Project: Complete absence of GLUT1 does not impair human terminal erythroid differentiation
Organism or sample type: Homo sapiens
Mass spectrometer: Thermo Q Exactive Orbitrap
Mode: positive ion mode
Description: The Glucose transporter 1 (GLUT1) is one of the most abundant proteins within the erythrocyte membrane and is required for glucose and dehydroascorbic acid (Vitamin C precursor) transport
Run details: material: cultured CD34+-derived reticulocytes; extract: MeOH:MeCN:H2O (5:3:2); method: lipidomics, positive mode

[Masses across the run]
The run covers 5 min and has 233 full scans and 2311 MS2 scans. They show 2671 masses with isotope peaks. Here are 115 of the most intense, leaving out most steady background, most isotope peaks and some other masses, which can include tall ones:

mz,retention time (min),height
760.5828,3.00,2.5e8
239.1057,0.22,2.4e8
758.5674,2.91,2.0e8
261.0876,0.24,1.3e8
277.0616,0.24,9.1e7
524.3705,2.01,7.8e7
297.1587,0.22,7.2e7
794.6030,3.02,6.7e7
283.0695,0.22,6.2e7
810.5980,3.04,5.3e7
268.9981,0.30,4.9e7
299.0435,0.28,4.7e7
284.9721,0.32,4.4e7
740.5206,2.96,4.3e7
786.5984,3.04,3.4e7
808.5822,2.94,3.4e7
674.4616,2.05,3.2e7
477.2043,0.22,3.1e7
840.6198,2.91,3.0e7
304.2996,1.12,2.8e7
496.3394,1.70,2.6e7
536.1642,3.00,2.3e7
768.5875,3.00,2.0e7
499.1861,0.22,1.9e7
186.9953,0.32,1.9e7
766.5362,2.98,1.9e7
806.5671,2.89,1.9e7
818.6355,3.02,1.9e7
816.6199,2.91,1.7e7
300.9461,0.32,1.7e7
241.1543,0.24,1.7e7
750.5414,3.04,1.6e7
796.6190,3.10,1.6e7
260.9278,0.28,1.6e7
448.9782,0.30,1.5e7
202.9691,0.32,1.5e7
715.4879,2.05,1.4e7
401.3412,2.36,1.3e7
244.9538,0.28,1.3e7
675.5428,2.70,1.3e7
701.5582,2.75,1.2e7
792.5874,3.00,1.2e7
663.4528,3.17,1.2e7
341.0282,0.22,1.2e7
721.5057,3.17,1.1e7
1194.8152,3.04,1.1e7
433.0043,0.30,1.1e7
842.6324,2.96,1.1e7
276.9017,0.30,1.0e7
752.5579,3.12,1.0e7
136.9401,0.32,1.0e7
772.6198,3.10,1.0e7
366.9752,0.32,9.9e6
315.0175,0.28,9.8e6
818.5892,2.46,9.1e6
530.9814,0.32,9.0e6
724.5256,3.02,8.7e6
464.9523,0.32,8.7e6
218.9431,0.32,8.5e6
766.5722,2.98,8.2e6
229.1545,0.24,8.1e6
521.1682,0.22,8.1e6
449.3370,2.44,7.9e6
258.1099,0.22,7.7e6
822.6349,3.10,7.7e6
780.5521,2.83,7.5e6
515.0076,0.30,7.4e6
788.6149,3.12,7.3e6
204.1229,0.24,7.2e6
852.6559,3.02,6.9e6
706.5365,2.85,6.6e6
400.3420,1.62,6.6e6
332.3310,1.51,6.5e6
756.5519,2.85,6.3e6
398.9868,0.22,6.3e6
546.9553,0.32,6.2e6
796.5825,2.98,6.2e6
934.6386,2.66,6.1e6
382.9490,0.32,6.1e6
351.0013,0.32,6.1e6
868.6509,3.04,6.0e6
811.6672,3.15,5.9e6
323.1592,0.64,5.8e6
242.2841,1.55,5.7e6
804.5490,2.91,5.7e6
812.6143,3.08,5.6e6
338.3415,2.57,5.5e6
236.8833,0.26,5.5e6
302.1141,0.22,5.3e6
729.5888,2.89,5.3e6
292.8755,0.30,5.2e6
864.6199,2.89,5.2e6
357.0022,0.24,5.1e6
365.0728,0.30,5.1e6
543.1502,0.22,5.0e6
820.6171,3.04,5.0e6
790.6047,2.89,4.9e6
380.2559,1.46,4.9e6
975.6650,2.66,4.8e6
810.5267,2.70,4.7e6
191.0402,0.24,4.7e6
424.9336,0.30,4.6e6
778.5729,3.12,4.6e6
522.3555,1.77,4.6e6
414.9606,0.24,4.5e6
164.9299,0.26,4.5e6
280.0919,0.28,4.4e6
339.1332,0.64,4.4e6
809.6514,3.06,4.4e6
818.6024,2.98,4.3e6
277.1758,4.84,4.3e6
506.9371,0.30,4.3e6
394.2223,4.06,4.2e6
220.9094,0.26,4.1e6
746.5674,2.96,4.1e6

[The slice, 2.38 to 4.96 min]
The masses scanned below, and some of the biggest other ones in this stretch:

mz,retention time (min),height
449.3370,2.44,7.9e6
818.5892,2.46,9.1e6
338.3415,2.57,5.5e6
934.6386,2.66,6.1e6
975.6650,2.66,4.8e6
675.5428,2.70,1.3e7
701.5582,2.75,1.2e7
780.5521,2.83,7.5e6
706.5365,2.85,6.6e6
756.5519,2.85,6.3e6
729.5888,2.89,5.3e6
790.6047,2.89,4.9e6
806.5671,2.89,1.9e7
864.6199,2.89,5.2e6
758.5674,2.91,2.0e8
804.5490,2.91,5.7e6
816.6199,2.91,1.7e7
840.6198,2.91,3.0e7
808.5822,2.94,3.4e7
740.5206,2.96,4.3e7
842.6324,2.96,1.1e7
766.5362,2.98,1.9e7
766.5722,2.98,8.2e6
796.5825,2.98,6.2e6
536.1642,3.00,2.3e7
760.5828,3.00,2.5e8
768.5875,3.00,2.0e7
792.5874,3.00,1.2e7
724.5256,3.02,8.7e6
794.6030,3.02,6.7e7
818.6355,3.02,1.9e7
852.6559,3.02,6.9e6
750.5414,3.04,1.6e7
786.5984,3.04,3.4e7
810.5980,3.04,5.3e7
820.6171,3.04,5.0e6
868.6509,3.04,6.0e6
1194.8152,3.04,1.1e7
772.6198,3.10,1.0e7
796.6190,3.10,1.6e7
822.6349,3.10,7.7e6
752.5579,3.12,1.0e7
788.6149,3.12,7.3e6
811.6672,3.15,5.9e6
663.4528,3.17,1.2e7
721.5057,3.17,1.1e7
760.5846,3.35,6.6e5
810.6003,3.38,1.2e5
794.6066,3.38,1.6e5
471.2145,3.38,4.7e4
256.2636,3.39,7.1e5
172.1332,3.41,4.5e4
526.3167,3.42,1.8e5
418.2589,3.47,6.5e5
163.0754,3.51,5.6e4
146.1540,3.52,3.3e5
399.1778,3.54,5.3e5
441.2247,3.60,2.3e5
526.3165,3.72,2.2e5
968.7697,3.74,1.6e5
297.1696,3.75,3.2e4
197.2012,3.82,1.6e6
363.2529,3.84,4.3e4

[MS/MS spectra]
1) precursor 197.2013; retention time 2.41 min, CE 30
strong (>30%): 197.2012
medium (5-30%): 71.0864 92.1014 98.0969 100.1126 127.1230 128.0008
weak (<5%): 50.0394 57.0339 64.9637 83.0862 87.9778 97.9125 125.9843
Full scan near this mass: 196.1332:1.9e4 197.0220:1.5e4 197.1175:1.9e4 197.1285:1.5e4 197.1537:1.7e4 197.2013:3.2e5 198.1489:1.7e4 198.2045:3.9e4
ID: The ion is C12H25N2+.
Peak assignments:
m/z 71.0864 C5H11+ (loss of C7H14N2)
m/z 83.0862 C6H11+ (loss of C6H14N2)
m/z 98.0969 C6H12N+ (loss of C6H13N)
m/z 100.1126 C6H14N+ (loss of C6H11N)
m/z 127.1230 C7H15N2+ (loss of C5H10)
m/z 197.2012 precursor

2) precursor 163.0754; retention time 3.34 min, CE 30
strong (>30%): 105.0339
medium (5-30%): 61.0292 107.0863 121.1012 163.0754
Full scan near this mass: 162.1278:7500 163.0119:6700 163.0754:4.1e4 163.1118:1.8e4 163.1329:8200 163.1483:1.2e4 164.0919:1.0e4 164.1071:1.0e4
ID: The ion is C10H11O2+.
Chance of each structure:
Allyl benzoate, C=CCOC(=O)c1ccccc1 as [M+H]+ 0.23
Benzoylacetone, CC(=O)CC(=O)c1ccccc1 as [M+H]+ 0.15
3-hydroxypropyl benzoate, O=C(OCCCO)c1ccccc1 as [M+H-H2O]+ 0.05
not listed 0.57
Peak assignments:
m/z 61.0292 C2H5O2+ (loss of C8H6)
m/z 105.0339 C7H5O+ (loss of C3H6O)
m/z 107.0863 C8H11+ (loss of C2O2)
m/z 163.0754 precursor

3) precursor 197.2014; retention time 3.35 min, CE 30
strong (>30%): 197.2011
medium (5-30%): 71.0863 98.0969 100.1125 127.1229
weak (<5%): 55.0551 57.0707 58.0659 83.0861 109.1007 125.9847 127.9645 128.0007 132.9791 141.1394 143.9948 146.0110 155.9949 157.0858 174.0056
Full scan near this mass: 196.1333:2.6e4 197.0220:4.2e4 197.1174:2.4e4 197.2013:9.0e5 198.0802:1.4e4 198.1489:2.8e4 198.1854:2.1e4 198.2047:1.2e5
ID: The ion is C12H25N2+.
Peak assignments:
m/z 55.0551 C4H7+ (loss of C8H18N2)
m/z 57.0707 C4H9+ (loss of C8H16N2)
m/z 58.0659 C3H8N+ (loss of C9H17N)
m/z 71.0863 C5H11+ (loss of C7H14N2)
m/z 83.0861 C6H11+ (loss of C6H14N2)
m/z 98.0969 C6H12N+ (loss of C6H13N)
m/z 100.1125 C6H14N+ (loss of C6H11N)
m/z 109.1007 C8H13+ (loss of C4H12N2)
m/z 127.1229 C7H15N2+ (loss of C5H10)
m/z 141.1394 C8H17N2+ (loss of C4H8)
m/z 197.2011 precursor

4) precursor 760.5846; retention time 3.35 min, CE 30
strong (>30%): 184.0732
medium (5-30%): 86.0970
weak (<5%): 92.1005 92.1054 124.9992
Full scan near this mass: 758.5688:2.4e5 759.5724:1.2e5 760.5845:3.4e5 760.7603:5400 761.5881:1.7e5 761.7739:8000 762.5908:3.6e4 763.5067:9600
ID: Lipid: PC 34:1 (C42H82NO8P, [M+H]+).
Peak assignments:
m/z 86.0970 C5H12N+
m/z 184.0732 C5H15NO4P+

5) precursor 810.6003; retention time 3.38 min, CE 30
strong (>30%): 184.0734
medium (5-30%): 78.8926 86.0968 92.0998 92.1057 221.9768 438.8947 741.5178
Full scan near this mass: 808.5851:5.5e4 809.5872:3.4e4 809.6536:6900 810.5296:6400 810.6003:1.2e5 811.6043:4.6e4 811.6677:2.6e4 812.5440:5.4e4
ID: Lipid: PC 38:4 (C46H84NO8P, [M+H]+).
Peak assignments:
m/z 86.0968 C5H12N+
m/z 184.0734 C5H15NO4P+

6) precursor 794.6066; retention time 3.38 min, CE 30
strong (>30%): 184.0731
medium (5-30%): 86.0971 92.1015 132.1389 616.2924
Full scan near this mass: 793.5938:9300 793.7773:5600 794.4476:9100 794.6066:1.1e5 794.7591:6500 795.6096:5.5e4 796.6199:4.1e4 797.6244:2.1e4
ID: Level 3: PC O-38:5 | C46H84NO7P | [M+H]+. Sum composition; the individual chains are not resolved.
Peak assignments:
m/z 86.0971 C5H12N+
m/z 132.1389 C7H18NO+
m/z 184.0731 C5H15NO4P+

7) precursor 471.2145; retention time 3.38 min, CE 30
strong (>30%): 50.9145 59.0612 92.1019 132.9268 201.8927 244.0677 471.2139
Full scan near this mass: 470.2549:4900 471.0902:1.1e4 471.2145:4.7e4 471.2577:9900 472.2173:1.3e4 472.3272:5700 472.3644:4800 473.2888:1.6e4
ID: The ion is C28H32NaO5+. Another ion of the same compound would help confirm this. Much of the strong signal is not assigned to this ion.

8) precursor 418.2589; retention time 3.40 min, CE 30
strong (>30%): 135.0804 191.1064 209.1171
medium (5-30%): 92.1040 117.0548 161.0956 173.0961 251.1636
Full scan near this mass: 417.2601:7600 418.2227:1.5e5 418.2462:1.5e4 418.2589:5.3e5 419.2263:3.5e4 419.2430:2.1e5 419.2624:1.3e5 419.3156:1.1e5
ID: C24H36NO5+; most likely C24H32O5 as [M+NH4]+. No structure assigned. Class: Benzene and substituted derivatives.
Chance of each structure for C24H32O5 [M+NH4]+:
CCCOCC(O)COc1ccc(C(C)(C)c2ccc(OCC3CO3)cc2)cc1 0.27
CC(C)OCC(O)COc1ccc(C(C)(C)c2ccc(OCC3CO3)cc2)cc1 (in silico) 0.16
not listed 0.57
Peak assignments:
m/z 117.0548 C5H9O3+
m/z 135.0804 C9H11O+
m/z 173.0961 C12H13O+
m/z 191.1064 C12H15O2+
m/z 209.1171 C12H17O3+

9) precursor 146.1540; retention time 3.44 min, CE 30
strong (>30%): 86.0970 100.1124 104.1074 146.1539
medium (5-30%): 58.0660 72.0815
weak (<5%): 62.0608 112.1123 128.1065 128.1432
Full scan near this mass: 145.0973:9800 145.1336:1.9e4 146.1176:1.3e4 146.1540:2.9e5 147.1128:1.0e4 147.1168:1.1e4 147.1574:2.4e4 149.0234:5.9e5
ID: C8H20NO+; most likely C8H19NO as [M+H]+. No structure assigned. Class: Organonitrogen compounds.
Chance of each structure for C8H19NO [M+H]+:
N-ethyl-N-propylpropan-1-amine oxide, CCC[N+]([O-])(CC)CCC 0.31
CCCC[N+](C)([O-])CCC (in silico) 0.06
not listed 0.63
Peak assignments:
m/z 58.0660 C3H8N+ (loss of C5H12O)
m/z 62.0608 C2H8NO+ (loss of C6H12)
m/z 72.0815 C4H10N+ (loss of C4H10O)
m/z 86.0970 C5H12N+ (loss of C3H8O)
m/z 100.1124 C6H14N+ (loss of C2H6O)
m/z 104.1074 C5H14NO+ (loss of C3H6)
m/z 112.1123 C7H14N+
m/z 128.1432 C8H18N+ (loss of H2O)
m/z 146.1539 precursor

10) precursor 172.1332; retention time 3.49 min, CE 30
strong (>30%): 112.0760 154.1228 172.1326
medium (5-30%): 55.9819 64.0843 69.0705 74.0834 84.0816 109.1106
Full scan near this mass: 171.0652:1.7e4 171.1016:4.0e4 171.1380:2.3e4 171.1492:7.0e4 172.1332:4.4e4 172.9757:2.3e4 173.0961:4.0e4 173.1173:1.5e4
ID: C9H18NO2+; most likely C9H17NO2 as [M+H]+. No structure assigned.
Peak assignments:
m/z 69.0705 C5H9+ (loss of C4H9NO2)
m/z 84.0816 C5H10N+ (loss of C4H8O2)
m/z 112.0760 C6H10NO+ (loss of C3H8O)
m/z 154.1228 C9H16NO+ (loss of H2O)
m/z 172.1326 precursor

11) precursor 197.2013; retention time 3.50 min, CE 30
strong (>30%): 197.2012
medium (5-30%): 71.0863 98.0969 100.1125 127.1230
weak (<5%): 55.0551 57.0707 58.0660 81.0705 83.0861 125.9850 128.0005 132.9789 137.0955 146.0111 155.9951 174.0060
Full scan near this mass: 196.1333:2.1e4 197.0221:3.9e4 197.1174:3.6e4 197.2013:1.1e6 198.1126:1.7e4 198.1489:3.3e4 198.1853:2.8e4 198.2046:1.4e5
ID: The ion is C12H25N2+.
Peak assignments:
m/z 55.0551 C4H7+ (loss of C8H18N2)
m/z 57.0707 C4H9+ (loss of C8H16N2)
m/z 58.0660 C3H8N+ (loss of C9H17N)
m/z 71.0863 C5H11+ (loss of C7H14N2)
m/z 81.0705 C6H9+ (loss of C6H16N2)
m/z 83.0861 C6H11+ (loss of C6H14N2)
m/z 98.0969 C6H12N+ (loss of C6H13N)
m/z 100.1125 C6H14N+ (loss of C6H11N)
m/z 127.1230 C7H15N2+ (loss of C5H10)
m/z 197.2012 precursor

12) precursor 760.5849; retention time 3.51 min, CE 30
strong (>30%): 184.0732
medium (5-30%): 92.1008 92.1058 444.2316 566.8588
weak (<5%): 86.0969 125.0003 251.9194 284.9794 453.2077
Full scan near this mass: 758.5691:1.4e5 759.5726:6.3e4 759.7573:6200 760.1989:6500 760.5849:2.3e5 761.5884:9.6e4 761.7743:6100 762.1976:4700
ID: Level 3: PC 34:1 | C42H82NO8P | [M+H]+.
Peak assignments:
m/z 86.0969 C5H12N+
m/z 125.0003 C2H6O4P+
m/z 184.0732 C5H15NO4P+

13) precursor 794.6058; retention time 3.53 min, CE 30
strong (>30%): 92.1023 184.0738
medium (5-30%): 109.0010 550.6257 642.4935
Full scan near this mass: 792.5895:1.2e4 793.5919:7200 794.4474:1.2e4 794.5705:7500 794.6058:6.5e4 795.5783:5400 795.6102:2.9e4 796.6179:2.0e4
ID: ether phosphatidylcholine; PC O-38:5; C46H84NO7P; [M+H]+.
Peak assignments:
m/z 184.0738 C5H15NO4P+

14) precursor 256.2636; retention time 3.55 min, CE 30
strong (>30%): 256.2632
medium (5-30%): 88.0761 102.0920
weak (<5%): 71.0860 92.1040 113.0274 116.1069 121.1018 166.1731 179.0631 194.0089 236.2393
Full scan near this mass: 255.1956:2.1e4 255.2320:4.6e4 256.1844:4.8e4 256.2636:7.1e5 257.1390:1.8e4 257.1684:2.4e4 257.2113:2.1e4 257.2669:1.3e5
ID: C16H34NO+; most likely C16H33NO as [M+H]+. No structure assigned.
Peak assignments:
m/z 71.0860 C5H11+ (loss of C11H23NO)
m/z 88.0761 C4H10NO+ (loss of C12H24)
m/z 102.0920 C5H12NO+ (loss of C11H22)
m/z 116.1069 C6H14NO+ (loss of C10H20)
m/z 121.1018 C9H13+
m/z 256.2632 precursor

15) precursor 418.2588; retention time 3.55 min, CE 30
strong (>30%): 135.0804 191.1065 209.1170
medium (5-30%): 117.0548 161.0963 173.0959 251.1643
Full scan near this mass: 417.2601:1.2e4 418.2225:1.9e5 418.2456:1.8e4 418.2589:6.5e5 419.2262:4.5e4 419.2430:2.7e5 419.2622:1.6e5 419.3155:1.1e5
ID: C24H36NO5+; most likely C24H32O5 as [M+NH4]+. No structure assigned. Class: Benzene and substituted derivatives.
Chance of each structure for C24H32O5 [M+NH4]+:
CCCOCC(O)COc1ccc(C(C)(C)c2ccc(OCC3CO3)cc2)cc1 0.27
CC(C)OCC(O)COc1ccc(C(C)(C)c2ccc(OCC3CO3)cc2)cc1 (in silico) 0.16
not listed 0.57
Peak assignments:
m/z 117.0548 C5H9O3+
m/z 135.0804 C9H11O+
m/z 161.0963 C11H13O+
m/z 173.0959 C12H13O+
m/z 191.1065 C12H15O2+
m/z 209.1170 C12H17O3+
m/z 251.1643 C15H23O3+ (loss of C9H13NO2)

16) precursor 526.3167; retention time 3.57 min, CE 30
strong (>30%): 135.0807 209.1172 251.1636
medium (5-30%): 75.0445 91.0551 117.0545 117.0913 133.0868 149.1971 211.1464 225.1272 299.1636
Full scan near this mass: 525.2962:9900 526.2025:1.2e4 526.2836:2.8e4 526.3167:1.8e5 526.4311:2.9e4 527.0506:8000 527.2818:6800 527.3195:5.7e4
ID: C31H44NO6+; most likely C31H40O6 as [M+NH4]+. No structure assigned. Class: Benzene and substituted derivatives.
Chance of each structure for C31H40O6 [M+NH4]+:
CC(C)OCC(O)COc1ccc(C(C)(C)c2ccc(OCC(O)COCc3ccccc3)cc2)cc1 (in silico) 0.21
not listed 0.79
Peak assignments:
m/z 75.0445 C3H7O2+
m/z 91.0551 C7H7+
m/z 117.0545 C5H9O3+
m/z 117.0913 C6H13O2+
m/z 135.0807 C9H11O+
m/z 209.1172 C12H17O3+

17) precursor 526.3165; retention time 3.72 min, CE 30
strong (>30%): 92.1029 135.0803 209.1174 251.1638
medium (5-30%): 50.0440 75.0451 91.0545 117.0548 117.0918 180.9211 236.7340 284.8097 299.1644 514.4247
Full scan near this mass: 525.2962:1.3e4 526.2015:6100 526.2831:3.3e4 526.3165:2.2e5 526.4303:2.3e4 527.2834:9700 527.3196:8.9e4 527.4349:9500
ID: C31H44NO6+; most likely C31H40O6 as [M+NH4]+. No structure assigned. Class: Benzene and substituted derivatives.
Chance of each structure for C31H40O6 [M+NH4]+:
CC(C)OCC(O)COc1ccc(C(C)(C)c2ccc(OCC(O)COCc3ccccc3)cc2)cc1 (in silico) 0.21
not listed 0.79
Peak assignments:
m/z 75.0451 C3H7O2+
m/z 91.0545 C7H7+
m/z 117.0548 C5H9O3+
m/z 117.0918 C6H13O2+
m/z 135.0803 C9H11O+
m/z 209.1174 C12H17O3+
m/z 299.1644 C19H23O3+

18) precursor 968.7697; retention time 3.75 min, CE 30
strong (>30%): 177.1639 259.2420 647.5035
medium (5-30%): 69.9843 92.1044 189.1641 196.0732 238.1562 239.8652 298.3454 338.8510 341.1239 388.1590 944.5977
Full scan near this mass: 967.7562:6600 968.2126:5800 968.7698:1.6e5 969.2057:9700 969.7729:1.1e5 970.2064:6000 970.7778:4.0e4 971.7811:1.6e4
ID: Lipid: TG 60:12 (C63H98O6, [M+NH4]+).
Peak assignments:
m/z 177.1639 C13H21+
m/z 189.1641 C14H21+
m/z 196.0732 C10H12O4+•
m/z 238.1562 C14H22O3+•
m/z 259.2420 C19H31+
m/z 647.5035 C43H67O4+

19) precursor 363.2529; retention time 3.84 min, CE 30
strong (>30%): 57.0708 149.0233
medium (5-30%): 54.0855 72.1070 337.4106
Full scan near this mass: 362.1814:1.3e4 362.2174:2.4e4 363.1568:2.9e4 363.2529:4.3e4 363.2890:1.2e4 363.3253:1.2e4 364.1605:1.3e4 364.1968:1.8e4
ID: The ion is C22H35O4+. Class: Benzene and substituted derivatives.
Peak assignments:
m/z 57.0708 C4H9+
m/z 149.0233 C8H5O3+

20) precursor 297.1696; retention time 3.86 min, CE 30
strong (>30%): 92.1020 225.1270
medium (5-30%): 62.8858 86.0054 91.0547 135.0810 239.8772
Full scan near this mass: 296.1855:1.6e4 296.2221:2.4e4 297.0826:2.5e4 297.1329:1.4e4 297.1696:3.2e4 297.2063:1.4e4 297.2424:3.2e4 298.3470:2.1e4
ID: Best ion formula, uncertain: C16H25O5+. Another ion of the same compound would help confirm this. The spectrum may be mixed.

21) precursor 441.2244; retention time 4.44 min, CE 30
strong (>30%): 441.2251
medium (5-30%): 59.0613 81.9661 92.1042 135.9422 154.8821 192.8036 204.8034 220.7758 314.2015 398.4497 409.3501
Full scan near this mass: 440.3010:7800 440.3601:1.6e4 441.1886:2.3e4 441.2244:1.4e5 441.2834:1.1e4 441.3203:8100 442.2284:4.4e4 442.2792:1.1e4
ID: The ion is C24H34NaO6+. Another ion of the same compound would help confirm this. Much of the strong signal is not assigned to this ion.

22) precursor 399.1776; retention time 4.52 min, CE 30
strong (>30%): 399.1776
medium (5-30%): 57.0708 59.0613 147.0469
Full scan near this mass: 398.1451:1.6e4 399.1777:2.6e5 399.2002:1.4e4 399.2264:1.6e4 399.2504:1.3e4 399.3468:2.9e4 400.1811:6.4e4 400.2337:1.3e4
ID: The ion is C21H28NaO6+. Another ion of the same compound would help confirm this.

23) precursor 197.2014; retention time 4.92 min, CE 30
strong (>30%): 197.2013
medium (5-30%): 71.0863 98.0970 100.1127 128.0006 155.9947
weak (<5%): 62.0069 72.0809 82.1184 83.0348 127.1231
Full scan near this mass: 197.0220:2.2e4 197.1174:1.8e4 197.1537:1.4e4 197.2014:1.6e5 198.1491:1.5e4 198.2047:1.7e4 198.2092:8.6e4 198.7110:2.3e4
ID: The ion is C12H25N2+.
Peak assignments:
m/z 71.0863 C5H11+ (loss of C7H14N2)
m/z 72.0809 C4H10N+ (loss of C8H15N)
m/z 98.0970 C6H12N+ (loss of C6H13N)
m/z 100.1127 C6H14N+ (loss of C6H11N)
m/z 127.1231 C7H15N2+ (loss of C5H10)
m/z 197.2013 precursor

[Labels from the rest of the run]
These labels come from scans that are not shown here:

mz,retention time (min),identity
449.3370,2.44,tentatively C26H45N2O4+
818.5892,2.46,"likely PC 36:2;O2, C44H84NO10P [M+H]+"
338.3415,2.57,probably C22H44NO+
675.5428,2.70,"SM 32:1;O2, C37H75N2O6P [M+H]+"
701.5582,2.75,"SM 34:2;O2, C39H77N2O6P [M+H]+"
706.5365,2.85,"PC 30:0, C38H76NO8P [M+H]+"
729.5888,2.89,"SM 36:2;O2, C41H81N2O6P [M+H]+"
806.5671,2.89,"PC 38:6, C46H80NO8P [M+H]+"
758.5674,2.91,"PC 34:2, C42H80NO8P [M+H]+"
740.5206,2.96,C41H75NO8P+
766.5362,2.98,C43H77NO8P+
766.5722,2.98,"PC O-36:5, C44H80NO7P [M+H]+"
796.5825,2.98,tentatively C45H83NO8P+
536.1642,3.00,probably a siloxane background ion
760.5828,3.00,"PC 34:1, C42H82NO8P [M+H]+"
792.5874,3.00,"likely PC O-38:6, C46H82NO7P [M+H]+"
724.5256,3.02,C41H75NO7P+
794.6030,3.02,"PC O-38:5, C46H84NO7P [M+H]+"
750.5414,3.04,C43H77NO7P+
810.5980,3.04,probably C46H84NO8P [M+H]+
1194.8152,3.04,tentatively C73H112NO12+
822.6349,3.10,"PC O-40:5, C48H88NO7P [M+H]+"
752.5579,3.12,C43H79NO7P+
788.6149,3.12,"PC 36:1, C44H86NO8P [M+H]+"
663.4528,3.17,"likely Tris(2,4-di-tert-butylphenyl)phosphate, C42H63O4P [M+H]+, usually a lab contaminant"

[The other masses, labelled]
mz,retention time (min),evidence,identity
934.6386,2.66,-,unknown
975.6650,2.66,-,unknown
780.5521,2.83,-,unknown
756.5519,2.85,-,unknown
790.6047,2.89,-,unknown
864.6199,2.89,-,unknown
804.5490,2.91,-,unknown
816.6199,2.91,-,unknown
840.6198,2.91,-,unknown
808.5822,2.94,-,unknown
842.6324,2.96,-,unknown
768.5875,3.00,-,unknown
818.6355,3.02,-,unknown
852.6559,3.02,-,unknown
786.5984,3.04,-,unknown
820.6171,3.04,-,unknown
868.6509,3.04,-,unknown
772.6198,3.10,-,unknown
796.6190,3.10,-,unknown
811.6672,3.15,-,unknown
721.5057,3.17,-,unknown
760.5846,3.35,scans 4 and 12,"PC 34:1, C42H82NO8P [M+H]+"
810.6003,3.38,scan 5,"PC 38:4, C46H84NO8P [M+H]+"
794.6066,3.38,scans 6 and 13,"PC O-38:5, C46H84NO7P [M+H]+"
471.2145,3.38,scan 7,probably C28H32NaO5+ (the spectrum may be mixed)
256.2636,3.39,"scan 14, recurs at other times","probably C16H33NO [M+H]+ (perhaps background, or a peak's tail)"
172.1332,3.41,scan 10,probably C9H17NO2 [M+H]+
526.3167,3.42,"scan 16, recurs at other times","probably C31H40O6 [M+NH4]+ (perhaps background, or a peak's tail)"
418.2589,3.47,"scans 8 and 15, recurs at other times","probably C24H32O5 [M+NH4]+ (perhaps background, or a peak's tail)"
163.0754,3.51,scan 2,C10H11O2+
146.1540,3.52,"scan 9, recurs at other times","probably C8H19NO [M+H]+ (perhaps background, or a peak's tail)"
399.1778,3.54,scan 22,probably C21H28NaO6+
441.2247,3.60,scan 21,probably C24H34NaO6+ (the spectrum may be mixed)
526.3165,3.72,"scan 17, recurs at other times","probably C31H40O6 [M+NH4]+ (perhaps background, or a peak's tail)"
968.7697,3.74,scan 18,"TG 60:12, C63H98O6 [M+NH4]+"
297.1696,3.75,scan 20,tentatively C16H25O5+ (the spectrum may be mixed)
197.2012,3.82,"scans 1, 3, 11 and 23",C12H25N2+
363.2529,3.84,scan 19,C22H35O4+